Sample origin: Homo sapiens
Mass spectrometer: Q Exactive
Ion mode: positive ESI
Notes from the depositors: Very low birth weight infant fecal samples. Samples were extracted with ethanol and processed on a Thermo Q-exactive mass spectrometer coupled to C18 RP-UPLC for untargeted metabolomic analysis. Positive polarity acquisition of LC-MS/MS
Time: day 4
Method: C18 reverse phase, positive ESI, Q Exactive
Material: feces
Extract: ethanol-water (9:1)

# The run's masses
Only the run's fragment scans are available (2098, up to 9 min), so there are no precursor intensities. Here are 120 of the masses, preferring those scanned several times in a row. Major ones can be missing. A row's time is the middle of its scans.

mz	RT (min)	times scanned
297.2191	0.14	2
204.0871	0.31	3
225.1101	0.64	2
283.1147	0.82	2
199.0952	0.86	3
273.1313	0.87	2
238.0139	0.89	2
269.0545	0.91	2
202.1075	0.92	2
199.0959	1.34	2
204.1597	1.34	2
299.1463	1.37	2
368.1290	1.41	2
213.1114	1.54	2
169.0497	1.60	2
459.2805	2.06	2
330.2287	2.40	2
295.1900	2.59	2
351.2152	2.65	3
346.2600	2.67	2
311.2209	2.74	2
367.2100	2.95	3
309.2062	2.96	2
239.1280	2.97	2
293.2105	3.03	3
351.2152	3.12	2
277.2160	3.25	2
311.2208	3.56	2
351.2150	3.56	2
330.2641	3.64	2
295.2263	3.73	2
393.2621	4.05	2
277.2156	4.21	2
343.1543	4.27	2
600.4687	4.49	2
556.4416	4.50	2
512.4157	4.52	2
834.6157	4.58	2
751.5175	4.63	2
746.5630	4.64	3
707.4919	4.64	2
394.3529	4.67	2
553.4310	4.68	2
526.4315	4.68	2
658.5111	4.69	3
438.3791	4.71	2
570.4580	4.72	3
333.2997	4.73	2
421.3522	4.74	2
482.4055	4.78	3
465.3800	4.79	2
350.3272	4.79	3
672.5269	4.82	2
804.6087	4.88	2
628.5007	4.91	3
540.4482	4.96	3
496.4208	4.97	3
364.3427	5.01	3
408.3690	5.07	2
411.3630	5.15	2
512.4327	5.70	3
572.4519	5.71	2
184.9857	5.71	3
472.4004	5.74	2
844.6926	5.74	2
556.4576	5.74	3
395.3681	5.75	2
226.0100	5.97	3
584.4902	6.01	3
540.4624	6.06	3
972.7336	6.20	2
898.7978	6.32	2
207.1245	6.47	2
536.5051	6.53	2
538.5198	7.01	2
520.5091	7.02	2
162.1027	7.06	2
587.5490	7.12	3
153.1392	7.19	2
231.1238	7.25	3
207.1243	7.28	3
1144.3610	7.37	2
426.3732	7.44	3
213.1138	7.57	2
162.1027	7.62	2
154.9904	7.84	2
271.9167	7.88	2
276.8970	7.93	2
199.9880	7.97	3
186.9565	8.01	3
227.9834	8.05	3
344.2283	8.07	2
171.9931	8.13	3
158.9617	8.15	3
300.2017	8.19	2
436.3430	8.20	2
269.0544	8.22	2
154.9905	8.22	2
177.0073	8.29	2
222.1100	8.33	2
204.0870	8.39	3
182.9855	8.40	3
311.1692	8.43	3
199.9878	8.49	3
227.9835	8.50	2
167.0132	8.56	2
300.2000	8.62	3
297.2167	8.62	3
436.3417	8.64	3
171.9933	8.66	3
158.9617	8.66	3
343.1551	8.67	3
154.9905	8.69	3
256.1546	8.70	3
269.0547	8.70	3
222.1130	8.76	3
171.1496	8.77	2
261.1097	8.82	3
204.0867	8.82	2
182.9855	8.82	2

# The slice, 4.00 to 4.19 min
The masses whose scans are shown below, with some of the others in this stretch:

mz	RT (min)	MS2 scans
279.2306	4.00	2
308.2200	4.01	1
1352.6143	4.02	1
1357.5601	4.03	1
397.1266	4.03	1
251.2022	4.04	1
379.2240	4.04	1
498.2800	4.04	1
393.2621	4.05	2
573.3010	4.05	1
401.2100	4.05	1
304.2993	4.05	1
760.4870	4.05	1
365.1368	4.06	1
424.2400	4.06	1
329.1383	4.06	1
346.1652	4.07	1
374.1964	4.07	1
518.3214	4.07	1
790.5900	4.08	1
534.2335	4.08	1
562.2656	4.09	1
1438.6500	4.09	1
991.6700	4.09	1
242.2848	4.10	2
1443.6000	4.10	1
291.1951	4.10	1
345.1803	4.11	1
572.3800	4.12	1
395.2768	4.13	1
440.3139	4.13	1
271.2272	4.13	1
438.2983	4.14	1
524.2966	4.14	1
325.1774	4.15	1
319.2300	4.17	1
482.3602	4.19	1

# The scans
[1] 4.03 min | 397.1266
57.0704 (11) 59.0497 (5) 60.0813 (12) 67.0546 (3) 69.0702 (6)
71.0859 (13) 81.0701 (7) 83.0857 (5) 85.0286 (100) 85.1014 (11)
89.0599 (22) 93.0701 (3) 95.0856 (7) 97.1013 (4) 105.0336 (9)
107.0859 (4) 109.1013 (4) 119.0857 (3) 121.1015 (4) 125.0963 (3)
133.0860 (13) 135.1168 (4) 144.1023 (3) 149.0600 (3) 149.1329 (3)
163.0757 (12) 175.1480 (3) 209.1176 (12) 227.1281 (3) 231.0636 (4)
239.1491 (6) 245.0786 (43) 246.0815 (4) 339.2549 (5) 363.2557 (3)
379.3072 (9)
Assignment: Tentative composition C20H22NaO7+. This scan alone may not settle the call. (p = 0.71).
Fragment ions:
  57.0704: C4H9+
  59.0497: C3H7O+
  69.0702: C5H9+
  71.0859: C5H11+
  81.0701: C6H9+
  83.0857: C6H11+
  85.0286: C4H5O2+
  85.1014: C6H13+
  89.0599: C4H9O2+
  95.0856: C7H11+
  105.0336: C7H5O+
  109.1013: C8H13+
  121.1015: C9H13+
  133.0860: C6H13O3+
  135.1168: C10H15+
  163.0757: C10H11O2+
  209.1176: C12H17O3+ (C8H5NaO4 lost)
  231.0636: C11H12NaO4+ (C9H10O3 lost)
  245.0786: C12H14NaO4+ (C8H8O3 lost)

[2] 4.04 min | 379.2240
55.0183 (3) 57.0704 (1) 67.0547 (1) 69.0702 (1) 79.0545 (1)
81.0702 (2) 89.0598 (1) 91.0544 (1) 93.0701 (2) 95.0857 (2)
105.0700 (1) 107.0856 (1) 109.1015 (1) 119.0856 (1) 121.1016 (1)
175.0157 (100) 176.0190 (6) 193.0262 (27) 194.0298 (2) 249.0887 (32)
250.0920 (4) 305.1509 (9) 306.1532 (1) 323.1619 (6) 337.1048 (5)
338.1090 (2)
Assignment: Ranked ion formulas (unconfirmed): C18H36O6P+ 0.24. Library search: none.

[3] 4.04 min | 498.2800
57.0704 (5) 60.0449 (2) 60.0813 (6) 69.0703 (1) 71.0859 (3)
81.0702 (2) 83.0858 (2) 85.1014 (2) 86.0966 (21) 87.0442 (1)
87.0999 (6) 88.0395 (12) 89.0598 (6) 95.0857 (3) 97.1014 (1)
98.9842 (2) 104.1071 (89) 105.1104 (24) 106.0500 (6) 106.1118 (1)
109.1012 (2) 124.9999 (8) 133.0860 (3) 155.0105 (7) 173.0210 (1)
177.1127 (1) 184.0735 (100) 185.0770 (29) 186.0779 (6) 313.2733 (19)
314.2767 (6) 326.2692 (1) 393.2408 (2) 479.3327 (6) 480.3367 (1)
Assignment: Likely the lipid LPS 16:0 (C22H44NO9P, [M+H]+). (p = 0.70).
Fragment ions:
  57.0704: C4H9+
  60.0813: C3H10N+
  86.0966: C5H12N+
  88.0395: C3H6NO2+
  89.0598: C4H9O2+
  104.1071: C5H14NO+
  106.0500: C3H8NO3+
  124.9999: C2H6O4P+
  155.0105: C3H8O5P+
  184.0735: C5H15NO4P+
  313.2733: C19H37O3+ (C3H8NO6P lost)

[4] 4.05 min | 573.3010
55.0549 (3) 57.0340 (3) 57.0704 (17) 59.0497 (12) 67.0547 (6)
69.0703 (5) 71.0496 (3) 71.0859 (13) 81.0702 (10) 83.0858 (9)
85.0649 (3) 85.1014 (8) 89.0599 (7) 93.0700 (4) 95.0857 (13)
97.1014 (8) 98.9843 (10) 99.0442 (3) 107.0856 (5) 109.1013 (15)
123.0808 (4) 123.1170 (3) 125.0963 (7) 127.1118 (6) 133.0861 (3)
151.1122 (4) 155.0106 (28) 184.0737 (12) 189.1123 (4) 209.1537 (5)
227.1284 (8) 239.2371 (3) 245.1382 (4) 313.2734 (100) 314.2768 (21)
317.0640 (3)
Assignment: Likely the lipid LPI 16:0 (C25H49O12P, [M+H]+). (p = 0.75).
Fragment ions:
  57.0704: C4H9+
  59.0497: C3H7O+
  67.0547: C5H7+
  69.0703: C5H9+
  71.0859: C5H11+
  81.0702: C6H9+
  83.0858: C6H11+
  85.1014: C6H13+
  89.0599: C4H9O2+
  95.0857: C7H11+
  97.1014: C7H13+
  98.9843: H4O4P+
  107.0856: C8H11+
  109.1013: C8H13+
  125.0963: C8H13O+
  127.1118: C8H15O+
  151.1122: C10H15O+
  155.0106: C3H8O5P+
  209.1537: C13H21O2+
  227.1284: C12H19O4+
  313.2734: C19H37O3+

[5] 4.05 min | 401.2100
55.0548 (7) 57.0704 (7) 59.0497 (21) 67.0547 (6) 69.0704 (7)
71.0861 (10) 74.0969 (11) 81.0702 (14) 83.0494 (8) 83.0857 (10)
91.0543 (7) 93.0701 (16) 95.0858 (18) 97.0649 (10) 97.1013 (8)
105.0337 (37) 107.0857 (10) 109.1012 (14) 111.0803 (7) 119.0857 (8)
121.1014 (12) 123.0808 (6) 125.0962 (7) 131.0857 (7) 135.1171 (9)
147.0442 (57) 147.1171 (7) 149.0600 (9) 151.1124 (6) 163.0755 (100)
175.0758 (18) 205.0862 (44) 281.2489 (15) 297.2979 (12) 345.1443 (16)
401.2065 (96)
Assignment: By mass alone: 151.1124 C10H15O+, 147.1171 C11H15+, 135.1171 C10H15+, 131.0857 C10H11+, 121.1014 C9H13+, 119.0857 C9H11+, 109.1012 C8H13+, 107.0857 C8H11+, 97.1013 C7H13+, 95.0858 C7H11+, 93.0701 C7H9+, 91.0543 C7H7+, 83.0857 C6H11+, 81.0702 C6H9+, 74.0969 C4H12N+, 71.0861 C5H11+, 69.0704 C5H9+, 67.0547 C5H7+, 59.0497 C3H7O+, 57.0704 C4H9+, 55.0548 C4H7+. Ranked ion formulas (unconfirmed): C19H33N2O5S+ 0.14. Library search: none.

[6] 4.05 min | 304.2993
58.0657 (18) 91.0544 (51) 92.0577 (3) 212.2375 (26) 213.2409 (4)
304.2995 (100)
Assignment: [M]+ of C21H38N; a weak lead is Benzododecinium, CCCCCCCCCCCC[N+](C)(C)Cc1ccccc1 or something close to it. (p = 0.55). Class: Benzene and substituted derivatives.
Fragment ions:
  58.0657: C3H8N+
  91.0544: C7H7+
  212.2375: C14H30N+ (C7H8 lost)
  304.2995: precursor

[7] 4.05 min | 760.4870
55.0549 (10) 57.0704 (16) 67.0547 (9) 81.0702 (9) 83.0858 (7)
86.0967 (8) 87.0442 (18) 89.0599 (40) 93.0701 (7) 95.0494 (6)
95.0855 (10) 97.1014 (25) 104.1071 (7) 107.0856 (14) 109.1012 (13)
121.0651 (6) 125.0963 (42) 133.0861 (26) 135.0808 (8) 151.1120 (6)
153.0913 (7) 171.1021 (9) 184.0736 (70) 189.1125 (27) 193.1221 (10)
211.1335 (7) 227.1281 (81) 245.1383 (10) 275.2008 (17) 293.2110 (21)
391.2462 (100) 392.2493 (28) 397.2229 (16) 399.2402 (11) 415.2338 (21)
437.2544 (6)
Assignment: By mass alone: 109.1012 C8H13+, 107.0856 C8H11+, 104.1071 C5H14NO+, 97.1014 C7H13+, 95.0855 C7H11+, 93.0701 C7H9+, 89.0599 C4H9O2+, 87.0442 C4H7O2+, 86.0967 C5H12N+, 83.0858 C6H11+, 81.0702 C6H9+, 67.0547 C5H7+, 57.0704 C4H9+, 55.0549 C4H7+. Formula: undetermined. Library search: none.

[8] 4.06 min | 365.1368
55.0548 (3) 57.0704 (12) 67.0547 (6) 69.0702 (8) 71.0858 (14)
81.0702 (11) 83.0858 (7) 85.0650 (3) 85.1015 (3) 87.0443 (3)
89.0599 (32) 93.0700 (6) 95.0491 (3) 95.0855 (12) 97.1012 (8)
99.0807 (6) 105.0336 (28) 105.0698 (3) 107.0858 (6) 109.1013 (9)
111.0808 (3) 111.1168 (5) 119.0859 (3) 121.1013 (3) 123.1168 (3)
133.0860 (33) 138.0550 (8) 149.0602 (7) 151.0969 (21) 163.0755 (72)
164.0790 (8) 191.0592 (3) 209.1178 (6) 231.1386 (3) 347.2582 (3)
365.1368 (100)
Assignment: Likely Di(propylene glycol) dibenzoate, CC(COCC(C)OC(=O)c1ccccc1)OC(=O)c1ccccc1 or a close isomer (C20H22O5, [M+Na]+). This ion alone may not settle the call. (p = 0.73).
Fragment ions:
  57.0704: C4H9+
  67.0547: C5H7+
  69.0702: C5H9+
  71.0858: C5H11+
  81.0702: C6H9+
  83.0858: C6H11+
  85.1015: C6H13+
  87.0443: C4H7O2+
  93.0700: C7H9+
  95.0855: C7H11+
  97.1012: C7H13+
  99.0807: C6H11O+
  105.0336: C7H5O+
  107.0858: C8H11+
  109.1013: C8H13+
  111.1168: C8H15+
  121.1013: C9H13+
  149.0602: C9H9O2+
  151.0969: C6H15O4+
  163.0755: C10H11O2+
  209.1178: C12H17O3+ (C8H5NaO2 lost)
  231.1386: C15H19O2+ (C5H3NaO3 lost)
  365.1368: precursor

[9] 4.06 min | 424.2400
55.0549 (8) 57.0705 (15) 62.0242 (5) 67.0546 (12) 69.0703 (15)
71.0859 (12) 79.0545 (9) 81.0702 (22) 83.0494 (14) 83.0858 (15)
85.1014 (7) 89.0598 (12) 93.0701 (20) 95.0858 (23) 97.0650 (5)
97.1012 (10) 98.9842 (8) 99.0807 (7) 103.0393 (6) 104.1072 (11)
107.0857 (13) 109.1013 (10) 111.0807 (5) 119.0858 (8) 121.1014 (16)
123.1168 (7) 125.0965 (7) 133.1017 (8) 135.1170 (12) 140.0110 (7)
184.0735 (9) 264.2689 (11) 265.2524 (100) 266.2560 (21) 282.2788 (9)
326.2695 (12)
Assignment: By mass alone: 135.1170 C10H15+, 133.1017 C10H13+, 123.1168 C9H15+, 121.1014 C9H13+, 119.0858 C9H11+, 109.1013 C8H13+, 107.0857 C8H11+, 104.1072 C5H14NO+, 103.0393 C4H7O3+, 97.1012 C7H13+, 95.0858 C7H11+, 93.0701 C7H9+, 89.0598 C4H9O2+, 85.1014 C6H13+, 83.0858 C6H11+, 81.0702 C6H9+, 79.0545 C6H7+, 71.0859 C5H11+, 69.0703 C5H9+, 67.0546 C5H7+, 57.0705 C4H9+, 55.0549 C4H7+. Formula: undetermined. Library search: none.

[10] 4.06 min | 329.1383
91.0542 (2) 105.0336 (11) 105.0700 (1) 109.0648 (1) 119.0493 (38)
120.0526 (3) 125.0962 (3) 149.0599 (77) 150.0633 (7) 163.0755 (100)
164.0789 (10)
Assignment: [M+H]+ of C19H20O5; best candidate, uncertain: 2-(2-benzoyloxyethoxy)ethyl 4-methylbenzoate, Cc1ccc(C(=O)OCCOCCOC(=O)c2ccccc2)cc1. (p = 0.62).
Chance of each structure for C19H20O5 [M+H]+:
  2-(2-benzoyloxyethoxy)ethyl 4-methylbenzoate, Cc1ccc(C(=O)OCCOCCOC(=O)c2ccccc2)cc1 0.62
  none of these 0.38
Fragment ions:
  105.0336: C7H5O+
  119.0493: C8H7O+
  149.0599: C9H9O2+ (C10H12O3 lost)
  163.0755: C10H11O2+ (C9H10O3 lost)

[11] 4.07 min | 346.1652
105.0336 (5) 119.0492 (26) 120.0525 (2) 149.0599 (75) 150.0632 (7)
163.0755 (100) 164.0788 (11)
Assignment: Appears at about the same time as scan 10, and together they fit one molecule, C19H20O5, as [M+H]+ there and [M+NH4]+ here. [M+NH4]+ of C19H20O5; a weak lead is 2-(2-benzoyloxyethoxy)ethyl 4-methylbenzoate, Cc1ccc(C(=O)OCCOCCOC(=O)c2ccccc2)cc1 or something close to it. (p = 0.51). Class: Benzene and substituted derivatives.
Chance of each structure for C19H20O5 [M+NH4]+:
  2-(2-benzoyloxyethoxy)ethyl 4-methylbenzoate, Cc1ccc(C(=O)OCCOCCOC(=O)c2ccccc2)cc1 0.39
  Cc1cccc(C(=O)OCCOCCOC(=O)c2ccccc2)c1 (in silico) 0.04
  none of these 0.57
Fragment ions:
  105.0336: C7H5O+
  119.0492: C8H7O+
  149.0599: C9H9O2+ (C10H15NO3 lost)
  163.0755: C10H11O2+ (C9H13NO3 lost)

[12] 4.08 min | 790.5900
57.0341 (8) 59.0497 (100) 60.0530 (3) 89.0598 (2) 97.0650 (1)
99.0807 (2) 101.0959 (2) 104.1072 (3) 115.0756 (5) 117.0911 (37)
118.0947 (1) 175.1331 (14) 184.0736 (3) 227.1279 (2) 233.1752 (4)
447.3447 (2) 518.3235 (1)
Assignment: [M+NH4]+ of C39H80O14, probably CC(O)COC(C)COC(C)COC(C)COC(C)COC(C)COC(C)COC(C)COC(C)COC(C)COC(C)COC(C)COC(C)CO. (p = 0.77).
Chance of each structure for C39H80O14 [M+NH4]+:
  CC(O)COC(C)COC(C)COC(C)COC(C)COC(C)COC(C)COC(C)COC(C)COC(C)COC(C)COC(C)COC(C)CO 0.77
  none of these 0.23
Fragment ions:
  57.0341: C3H5O+
  59.0497: C3H7O+
  115.0756: C6H11O2+
  117.0911: C6H13O2+
  175.1331: C9H19O3+
  233.1752: C12H25O4+

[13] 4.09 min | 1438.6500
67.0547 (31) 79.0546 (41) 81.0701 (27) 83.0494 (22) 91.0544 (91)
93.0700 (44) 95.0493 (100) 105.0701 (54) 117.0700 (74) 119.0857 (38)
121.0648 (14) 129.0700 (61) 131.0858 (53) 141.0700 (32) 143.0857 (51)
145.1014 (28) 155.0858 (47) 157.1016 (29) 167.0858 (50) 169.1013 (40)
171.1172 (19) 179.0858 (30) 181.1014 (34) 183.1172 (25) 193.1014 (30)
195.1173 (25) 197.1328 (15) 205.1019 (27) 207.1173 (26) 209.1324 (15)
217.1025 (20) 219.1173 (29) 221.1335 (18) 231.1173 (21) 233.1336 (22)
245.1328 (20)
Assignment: By mass alone: 171.1172 C13H15+, 169.1013 C13H13+, 157.1016 C12H13+, 155.0858 C12H11+, 145.1014 C11H13+, 143.0857 C11H11+, 141.0700 C11H9+, 131.0858 C10H11+, 129.0700 C10H9+, 119.0857 C9H11+, 117.0700 C9H9+, 105.0701 C8H9+, 93.0700 C7H9+, 91.0544 C7H7+, 81.0701 C6H9+, 79.0546 C6H7+, 67.0547 C5H7+. Formula: undetermined. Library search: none.

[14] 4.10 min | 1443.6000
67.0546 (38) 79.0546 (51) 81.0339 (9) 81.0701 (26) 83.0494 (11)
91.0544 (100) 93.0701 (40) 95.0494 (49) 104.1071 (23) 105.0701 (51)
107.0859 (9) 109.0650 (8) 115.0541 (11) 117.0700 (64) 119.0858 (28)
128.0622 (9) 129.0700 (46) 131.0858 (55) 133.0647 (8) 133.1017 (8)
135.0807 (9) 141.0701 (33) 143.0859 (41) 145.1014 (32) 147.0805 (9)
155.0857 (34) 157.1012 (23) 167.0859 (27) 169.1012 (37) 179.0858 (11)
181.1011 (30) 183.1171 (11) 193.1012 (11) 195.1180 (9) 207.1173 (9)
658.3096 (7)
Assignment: By mass alone: 169.1012 C13H13+, 157.1012 C12H13+, 155.0857 C12H11+, 145.1014 C11H13+, 143.0859 C11H11+, 141.0701 C11H9+, 133.1017 C10H13+, 131.0858 C10H11+, 129.0700 C10H9+, 119.0858 C9H11+, 117.0700 C9H9+, 115.0541 C9H7+, 107.0859 C8H11+, 105.0701 C8H9+, 104.1071 C5H14NO+, 93.0701 C7H9+, 91.0544 C7H7+, 81.0701 C6H9+, 79.0546 C6H7+, 67.0546 C5H7+. Formula: undetermined. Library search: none.

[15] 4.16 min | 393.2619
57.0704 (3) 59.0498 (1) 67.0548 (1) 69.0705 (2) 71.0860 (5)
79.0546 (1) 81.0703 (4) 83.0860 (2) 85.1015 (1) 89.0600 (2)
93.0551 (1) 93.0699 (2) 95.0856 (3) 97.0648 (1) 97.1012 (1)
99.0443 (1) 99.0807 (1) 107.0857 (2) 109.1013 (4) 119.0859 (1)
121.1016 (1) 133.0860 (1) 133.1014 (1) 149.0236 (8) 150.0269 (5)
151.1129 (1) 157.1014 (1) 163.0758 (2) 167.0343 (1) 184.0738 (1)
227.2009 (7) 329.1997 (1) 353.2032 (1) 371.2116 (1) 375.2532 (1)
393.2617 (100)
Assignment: Ion C21H38NaO5+, likely [M+Na]+ of C21H38O5; structure open. (p = 0.80).
Fragment ions:
  57.0704: C4H9+
  59.0498: C3H7O+
  67.0548: C5H7+
  69.0705: C5H9+
  71.0860: C5H11+
  79.0546: C6H7+
  81.0703: C6H9+
  83.0860: C6H11+
  85.1015: C6H13+
  93.0551: C3H9O3+
  93.0699: C7H9+
  95.0856: C7H11+
  97.0648: C6H9O+
  97.1012: C7H13+
  99.0443: C5H7O2+
  99.0807: C6H11O+
  107.0857: C8H11+
  109.1013: C8H13+
  119.0859: C9H11+
  121.1016: C9H13+
  133.1014: C10H13+
  151.1129: C10H15O+
  157.1014: C12H13+
  163.0758: C10H11O2+
  227.2009: C14H27O2+ (C7H11NaO3 lost)
  375.2532: C21H36NaO4+ (H2O lost)
  393.2617: precursor

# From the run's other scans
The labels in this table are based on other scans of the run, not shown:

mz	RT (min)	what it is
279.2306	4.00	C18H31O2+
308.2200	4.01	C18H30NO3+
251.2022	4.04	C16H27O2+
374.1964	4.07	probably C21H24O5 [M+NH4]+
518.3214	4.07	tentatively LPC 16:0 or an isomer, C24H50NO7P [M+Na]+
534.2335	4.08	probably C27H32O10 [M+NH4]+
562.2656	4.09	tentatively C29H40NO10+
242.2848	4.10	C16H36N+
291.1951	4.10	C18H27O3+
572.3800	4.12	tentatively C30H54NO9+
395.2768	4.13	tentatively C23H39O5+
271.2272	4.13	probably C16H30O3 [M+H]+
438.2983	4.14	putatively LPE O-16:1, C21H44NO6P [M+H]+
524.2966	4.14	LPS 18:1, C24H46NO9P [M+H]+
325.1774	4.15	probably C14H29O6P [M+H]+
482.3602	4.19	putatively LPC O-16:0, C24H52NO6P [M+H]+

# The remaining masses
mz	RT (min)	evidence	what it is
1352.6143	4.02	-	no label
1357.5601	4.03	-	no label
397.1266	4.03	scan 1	tentatively C20H22NaO7+
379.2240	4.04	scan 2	no label
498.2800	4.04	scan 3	likely LPS 16:0, C22H44NO9P [M+H]+
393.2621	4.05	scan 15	probably C21H38O5 [M+Na]+
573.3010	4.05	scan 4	likely LPI 16:0, C25H49O12P [M+H]+
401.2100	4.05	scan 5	no label
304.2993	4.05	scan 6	tentatively Benzododecinium or an isomer, C21H38N [M]+, usually a lab contaminant
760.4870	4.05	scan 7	no label
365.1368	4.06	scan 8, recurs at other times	likely Di(propylene glycol) dibenzoate or an isomer, C20H22O5 [M+Na]+, usually a lab contaminant (perhaps background, or a peak's tail)
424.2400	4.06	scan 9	no label
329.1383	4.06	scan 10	tentatively 2-(2-benzoyloxyethoxy)ethyl 4-methylbenzoate, C19H20O5 [M+H]+, usually a lab contaminant
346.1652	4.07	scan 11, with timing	probably [M+NH4]+ of the molecule that gives 329.1383 (tentatively 2-(2-benzoyloxyethoxy)ethyl 4-methylbenzoate), usually a lab contaminant
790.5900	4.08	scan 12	likely CC(O)COC(C)COC(C)COC(C)COC(C)COC(C)COC(C)COC(C)COC(C)COC(C)COC(C)COC(C)COC(C)CO, C39H80O14 [M+NH4]+, usually a lab contaminant
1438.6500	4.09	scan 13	no label
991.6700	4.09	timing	probably [2M+H]+ of the molecule that gives 518.3214 (tentatively LPC 16:0 or an isomer)
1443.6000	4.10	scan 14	no label
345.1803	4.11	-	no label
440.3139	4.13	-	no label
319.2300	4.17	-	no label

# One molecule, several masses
- At 4.06 min, 2 masses probably come from one molecule, tentatively 2-(2-benzoyloxyethoxy)ethyl 4-methylbenzoate (C19H20O5), usually a lab contaminant: 329.1383 [M+H]+ and 346.1652 [M+NH4]+.
- At 4.07 min, 2 masses probably come from one molecule, tentatively LPC 16:0 or an isomer (C24H50NO7P): 518.3214 [M+Na]+ and 991.6700 [2M+H]+.